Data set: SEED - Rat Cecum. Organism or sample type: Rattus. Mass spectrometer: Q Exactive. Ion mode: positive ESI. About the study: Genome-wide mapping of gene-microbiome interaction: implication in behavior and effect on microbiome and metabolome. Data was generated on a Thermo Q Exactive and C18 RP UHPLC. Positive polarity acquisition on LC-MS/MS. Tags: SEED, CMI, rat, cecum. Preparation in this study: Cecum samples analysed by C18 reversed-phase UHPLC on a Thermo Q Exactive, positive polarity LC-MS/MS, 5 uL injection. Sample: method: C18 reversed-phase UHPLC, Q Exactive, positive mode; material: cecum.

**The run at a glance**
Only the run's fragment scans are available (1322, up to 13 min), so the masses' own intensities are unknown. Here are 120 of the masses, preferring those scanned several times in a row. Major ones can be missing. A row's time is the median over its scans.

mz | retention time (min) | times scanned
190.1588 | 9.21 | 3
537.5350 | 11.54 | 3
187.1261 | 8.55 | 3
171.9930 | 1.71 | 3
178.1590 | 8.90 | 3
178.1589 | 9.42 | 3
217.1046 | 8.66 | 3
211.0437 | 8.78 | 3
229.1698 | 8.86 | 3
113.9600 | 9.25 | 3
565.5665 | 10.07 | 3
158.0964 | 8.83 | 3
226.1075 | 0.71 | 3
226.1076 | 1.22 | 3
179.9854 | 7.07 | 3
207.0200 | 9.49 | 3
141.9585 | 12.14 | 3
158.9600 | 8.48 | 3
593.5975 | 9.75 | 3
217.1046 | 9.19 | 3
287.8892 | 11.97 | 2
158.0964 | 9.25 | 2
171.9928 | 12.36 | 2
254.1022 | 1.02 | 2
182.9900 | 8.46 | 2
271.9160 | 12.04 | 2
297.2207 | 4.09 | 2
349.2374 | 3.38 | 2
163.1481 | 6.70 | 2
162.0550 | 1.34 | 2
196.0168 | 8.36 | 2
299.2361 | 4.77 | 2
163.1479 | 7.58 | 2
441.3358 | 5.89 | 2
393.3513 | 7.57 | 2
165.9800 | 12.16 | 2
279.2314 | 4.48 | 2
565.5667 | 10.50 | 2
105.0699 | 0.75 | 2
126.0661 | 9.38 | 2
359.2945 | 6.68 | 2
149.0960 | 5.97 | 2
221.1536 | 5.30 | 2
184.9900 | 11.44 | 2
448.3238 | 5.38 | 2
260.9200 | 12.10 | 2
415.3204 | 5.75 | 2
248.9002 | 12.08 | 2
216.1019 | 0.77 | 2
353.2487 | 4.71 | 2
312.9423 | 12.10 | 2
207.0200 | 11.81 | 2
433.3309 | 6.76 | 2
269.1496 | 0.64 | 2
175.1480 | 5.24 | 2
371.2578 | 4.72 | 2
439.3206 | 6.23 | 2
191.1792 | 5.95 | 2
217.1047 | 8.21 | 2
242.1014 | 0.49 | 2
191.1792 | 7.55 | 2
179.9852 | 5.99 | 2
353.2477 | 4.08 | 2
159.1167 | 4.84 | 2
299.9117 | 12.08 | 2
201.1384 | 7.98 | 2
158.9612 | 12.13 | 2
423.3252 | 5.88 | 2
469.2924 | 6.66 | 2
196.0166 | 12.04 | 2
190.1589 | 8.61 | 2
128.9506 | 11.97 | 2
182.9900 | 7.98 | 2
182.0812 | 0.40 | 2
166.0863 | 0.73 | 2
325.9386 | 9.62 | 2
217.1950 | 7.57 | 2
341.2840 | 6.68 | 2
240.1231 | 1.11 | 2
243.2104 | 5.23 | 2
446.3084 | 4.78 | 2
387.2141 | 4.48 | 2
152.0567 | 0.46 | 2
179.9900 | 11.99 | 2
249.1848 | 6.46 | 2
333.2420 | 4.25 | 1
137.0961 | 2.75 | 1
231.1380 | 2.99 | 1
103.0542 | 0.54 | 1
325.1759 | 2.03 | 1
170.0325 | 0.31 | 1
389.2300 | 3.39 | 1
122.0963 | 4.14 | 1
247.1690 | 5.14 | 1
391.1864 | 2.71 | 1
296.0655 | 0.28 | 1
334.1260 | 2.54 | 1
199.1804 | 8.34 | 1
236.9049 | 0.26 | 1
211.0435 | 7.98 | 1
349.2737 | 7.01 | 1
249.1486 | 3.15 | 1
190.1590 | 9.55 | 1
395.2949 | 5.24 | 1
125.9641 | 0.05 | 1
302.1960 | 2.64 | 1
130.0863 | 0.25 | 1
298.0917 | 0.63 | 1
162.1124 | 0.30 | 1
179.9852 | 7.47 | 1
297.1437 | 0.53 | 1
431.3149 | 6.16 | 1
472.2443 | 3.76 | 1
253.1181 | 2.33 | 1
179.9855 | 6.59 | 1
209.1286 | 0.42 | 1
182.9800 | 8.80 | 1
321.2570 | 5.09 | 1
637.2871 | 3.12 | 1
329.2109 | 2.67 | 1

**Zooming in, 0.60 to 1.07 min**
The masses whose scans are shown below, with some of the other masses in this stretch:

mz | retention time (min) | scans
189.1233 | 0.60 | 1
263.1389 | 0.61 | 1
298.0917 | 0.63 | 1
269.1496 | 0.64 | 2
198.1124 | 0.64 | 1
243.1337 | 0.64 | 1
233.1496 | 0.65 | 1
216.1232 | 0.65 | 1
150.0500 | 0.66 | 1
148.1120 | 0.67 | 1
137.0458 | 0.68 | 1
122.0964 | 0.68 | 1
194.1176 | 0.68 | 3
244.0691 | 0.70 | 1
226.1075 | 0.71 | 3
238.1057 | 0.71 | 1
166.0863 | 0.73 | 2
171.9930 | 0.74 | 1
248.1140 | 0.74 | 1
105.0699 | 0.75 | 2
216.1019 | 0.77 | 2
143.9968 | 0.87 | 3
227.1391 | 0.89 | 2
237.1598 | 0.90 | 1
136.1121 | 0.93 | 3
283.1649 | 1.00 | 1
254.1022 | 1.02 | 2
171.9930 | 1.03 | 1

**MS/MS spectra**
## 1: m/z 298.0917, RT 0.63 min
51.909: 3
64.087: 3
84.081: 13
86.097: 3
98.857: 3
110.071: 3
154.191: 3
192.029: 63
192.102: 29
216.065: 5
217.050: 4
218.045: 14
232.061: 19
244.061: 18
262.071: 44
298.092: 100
Likely formula C13H15NO7 ([M+H]+, ion C13H16NO7+). Confidence 0.85.
Annotated peaks: 84.081: C5H10N+; 86.097: C5H12N+; 192.029: C9H6NO4+; 192.102: C11H14NO2+; 216.065: C12H10NO3+; 217.050: C12H9O4+; 218.045: C11H8NO4+; 232.061: C12H10NO4+; 244.061: C13H10NO4+; 262.071: C13H12NO5+; 298.092: C13H16NO7+ (precursor)

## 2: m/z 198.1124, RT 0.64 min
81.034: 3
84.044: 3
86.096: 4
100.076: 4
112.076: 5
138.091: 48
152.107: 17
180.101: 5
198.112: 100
Composition C10H16NO3+; not identified further. Confidence 1.00.
Annotated peaks: 81.034: C5H5O+; 84.044: C4H6NO+; 86.096: C5H12N+; 100.076: C5H10NO+; 112.076: C6H10NO+; 138.091: C8H12NO+; 152.107: C9H14NO+; 180.101: C10H14NO2+; 198.112: C10H16NO3+ (precursor)

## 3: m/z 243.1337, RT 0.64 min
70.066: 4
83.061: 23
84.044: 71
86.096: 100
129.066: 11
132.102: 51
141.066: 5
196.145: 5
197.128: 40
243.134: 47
Composition C11H19N2O4+; not identified further. Confidence 1.00. Class: Carboxylic acids and derivatives.
Annotated peaks: 70.066: C4H8N+; 83.061: C4H7N2+; 84.044: C4H6NO+; 86.096: C5H12N+; 129.066: C5H9N2O2+; 132.102: C6H14NO2+; 141.066: C6H9N2O2+; 197.128: C10H17N2O2+; 243.134: C11H19N2O4+ (precursor)

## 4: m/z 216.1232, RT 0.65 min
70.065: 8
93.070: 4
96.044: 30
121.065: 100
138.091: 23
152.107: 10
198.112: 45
Likely formula C10H17NO4 ([M+H]+, ion C10H18NO4+). Confidence 0.86.
Annotated peaks: 70.065: C4H8N+; 93.070: C7H9+; 96.044: C5H6NO+; 121.065: C8H9O+; 138.091: C8H12NO+; 152.107: C9H14NO+; 198.112: C10H16NO3+

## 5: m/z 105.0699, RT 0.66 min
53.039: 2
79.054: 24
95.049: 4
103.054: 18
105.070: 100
Composition C8H9+; not identified further. Confidence 1.00.
Annotated peaks: 53.039: C4H5+; 79.054: C6H7+; 105.070: C8H9+ (precursor)

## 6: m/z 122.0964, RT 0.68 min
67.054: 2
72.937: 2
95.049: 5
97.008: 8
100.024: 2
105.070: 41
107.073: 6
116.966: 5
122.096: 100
Composition C8H12N+; not identified further. Confidence 1.00. Class: Benzene and substituted derivatives.
Annotated peaks: 67.054: C5H7+; 105.070: C8H9+; 122.096: C8H12N+ (precursor)

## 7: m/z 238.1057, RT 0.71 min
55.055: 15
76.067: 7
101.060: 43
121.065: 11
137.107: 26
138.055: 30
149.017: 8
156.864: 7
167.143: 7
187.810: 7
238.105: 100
Appears at about the same time as scan 4, and the two masses fit one molecule, C10H17NO4, as [M+H]+ there and [M+Na]+ here. Without that clue: By mass alone: 138.055 C7H8NO2+, 101.060 C5H9O2+, 55.055 C4H7+. Formula: undetermined. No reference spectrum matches.

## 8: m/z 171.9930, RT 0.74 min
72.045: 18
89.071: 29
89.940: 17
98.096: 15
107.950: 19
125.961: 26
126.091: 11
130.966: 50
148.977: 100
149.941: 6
Reads as inorganic or metal-containing ion. Confidence 0.80.

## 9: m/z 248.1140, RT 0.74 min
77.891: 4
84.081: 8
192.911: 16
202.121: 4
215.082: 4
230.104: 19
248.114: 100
Best ion formula, uncertain: C11H14N5O2+. This scan alone may not settle the call.

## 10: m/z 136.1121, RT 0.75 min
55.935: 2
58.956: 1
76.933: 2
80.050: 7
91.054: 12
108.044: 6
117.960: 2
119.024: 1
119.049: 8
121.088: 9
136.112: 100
Composition C9H14N+; not identified further. Confidence 1.00.
Annotated peaks: 80.050: C5H6N+; 91.054: C7H7+; 121.088: C8H11N+•; 136.112: C9H14N+ (precursor)

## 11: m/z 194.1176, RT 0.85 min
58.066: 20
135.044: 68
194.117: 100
[M]+ of C11H16NO2; best candidate, uncertain: (4-carboxyphenyl)methyl-trimethylazanium, C[N+](C)(C)Cc1ccc(C(=O)O)cc1. Confidence 0.58.
Annotated peaks: 58.066: C3H8N+; 135.044: C8H7O2+; 194.117: C11H16NO2+ (precursor)
Candidates for C11H16NO2 [M]+, with the chance of each: (4-carboxyphenyl)methyl-trimethylazanium, C[N+](C)(C)Cc1ccc(C(=O)O)cc1: 0.58; (3-carboxyphenyl)methyl-trimethylazanium, C[N+](C)(C)Cc1cccc(C(=O)O)c1: 0.06; none of these: 0.36

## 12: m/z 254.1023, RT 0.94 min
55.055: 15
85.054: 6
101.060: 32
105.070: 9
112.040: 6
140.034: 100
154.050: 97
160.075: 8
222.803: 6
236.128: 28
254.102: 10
Likely formula C12H15NO5 ([M+H]+, ion C12H16NO5+). Confidence 0.81.
Annotated peaks: 55.055: C4H7+; 101.060: C5H9O2+; 105.070: C8H9+; 112.040: C5H6NO2+; 140.034: C6H6NO3+; 154.050: C7H8NO3+; 160.075: C10H10NO+; 254.102: C12H16NO5+ (precursor)

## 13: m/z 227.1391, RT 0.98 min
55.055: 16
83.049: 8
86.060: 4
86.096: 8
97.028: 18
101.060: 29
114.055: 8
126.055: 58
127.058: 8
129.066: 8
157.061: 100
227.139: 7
Best ion formula, uncertain: C11H19N2O3+. Confidence 0.52.
Annotated peaks: 55.055: C4H7+; 83.049: C5H7O+; 86.060: C4H8NO+; 86.096: C5H12N+; 97.028: C5H5O2+; 101.060: C5H9O2+; 114.055: C5H8NO2+; 126.055: C6H8NO2+; 129.066: C5H9N2O2+; 157.061: C6H9N2O3+; 227.139: C11H19N2O3+ (precursor)
Candidates for C11H18N2O3 [M+H]+, with the chance of each: pentobarbital, CCCC(C)C1(CC)C(=O)NC(=O)NC1=O: 0.39; none of these: 0.61

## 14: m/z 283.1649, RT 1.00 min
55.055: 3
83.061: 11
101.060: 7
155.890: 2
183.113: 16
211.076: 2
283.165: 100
Best ion formula, uncertain: C14H23N2O4+. Confidence 0.62.
Annotated peaks: 55.055: C4H7+; 83.061: C4H7N2+; 101.060: C5H9O2+; 183.113: C9H15N2O2+; 283.165: C14H23N2O4+ (precursor)
Candidates for C14H23N2O4 [M]+, with the chance of each: Cc1n(CCCCC(=O)O)cc[n+]1CCCCC(=O)O (in silico): 0.16; none of these: 0.84

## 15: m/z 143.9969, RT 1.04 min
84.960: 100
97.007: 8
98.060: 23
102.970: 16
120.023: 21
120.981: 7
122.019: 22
Reads as inorganic or metal-containing ion. This scan alone may not settle the call. Confidence 0.78.

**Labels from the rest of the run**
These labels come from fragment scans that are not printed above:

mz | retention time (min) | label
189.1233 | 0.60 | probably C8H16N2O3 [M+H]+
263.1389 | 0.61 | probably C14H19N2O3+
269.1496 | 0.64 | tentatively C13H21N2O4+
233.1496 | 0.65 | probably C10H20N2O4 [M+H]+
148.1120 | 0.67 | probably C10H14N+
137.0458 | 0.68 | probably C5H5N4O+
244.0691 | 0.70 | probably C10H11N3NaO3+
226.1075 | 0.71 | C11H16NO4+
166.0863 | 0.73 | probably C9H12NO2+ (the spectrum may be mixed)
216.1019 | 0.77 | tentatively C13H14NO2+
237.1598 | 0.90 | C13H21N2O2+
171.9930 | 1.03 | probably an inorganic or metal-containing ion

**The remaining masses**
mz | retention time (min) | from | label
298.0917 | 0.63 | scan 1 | probably C13H15NO7 [M+H]+
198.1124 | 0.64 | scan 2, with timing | probably [M+H-H2O]+ of the molecule that gives 216.1232 (C10H17NO4)
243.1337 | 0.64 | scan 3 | C11H19N2O4+
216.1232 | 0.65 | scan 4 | probably C10H17NO4 [M+H]+
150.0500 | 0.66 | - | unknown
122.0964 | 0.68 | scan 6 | C8H12N+
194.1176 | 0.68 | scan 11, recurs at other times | tentatively (4-carboxyphenyl)methyl-trimethylazanium, C11H16NO2 [M]+, usually a lab contaminant (perhaps background, or a peak's tail)
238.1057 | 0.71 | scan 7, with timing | probably [M+Na]+ of the molecule that gives 216.1232 (C10H17NO4)
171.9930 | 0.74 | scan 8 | probably an inorganic or metal-containing ion
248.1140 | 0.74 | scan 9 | tentatively C11H14N5O2+
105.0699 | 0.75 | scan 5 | C8H9+
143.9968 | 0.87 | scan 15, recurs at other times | probably an inorganic or metal-containing ion (perhaps background, or a peak's tail)
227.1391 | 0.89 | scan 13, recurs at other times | tentatively C11H19N2O3+ (perhaps background, or a peak's tail)
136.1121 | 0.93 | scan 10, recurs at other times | C9H14N+ (perhaps background, or a peak's tail)
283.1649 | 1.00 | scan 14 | tentatively C14H23N2O4+
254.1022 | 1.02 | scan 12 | probably C12H15NO5 [M+H]+

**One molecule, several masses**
- At 0.65 min, 3 masses probably come from one molecule, C10H17NO4: 216.1232 [M+H]+, 238.1057 [M+Na]+ and 198.1124 [M+H-H2O]+.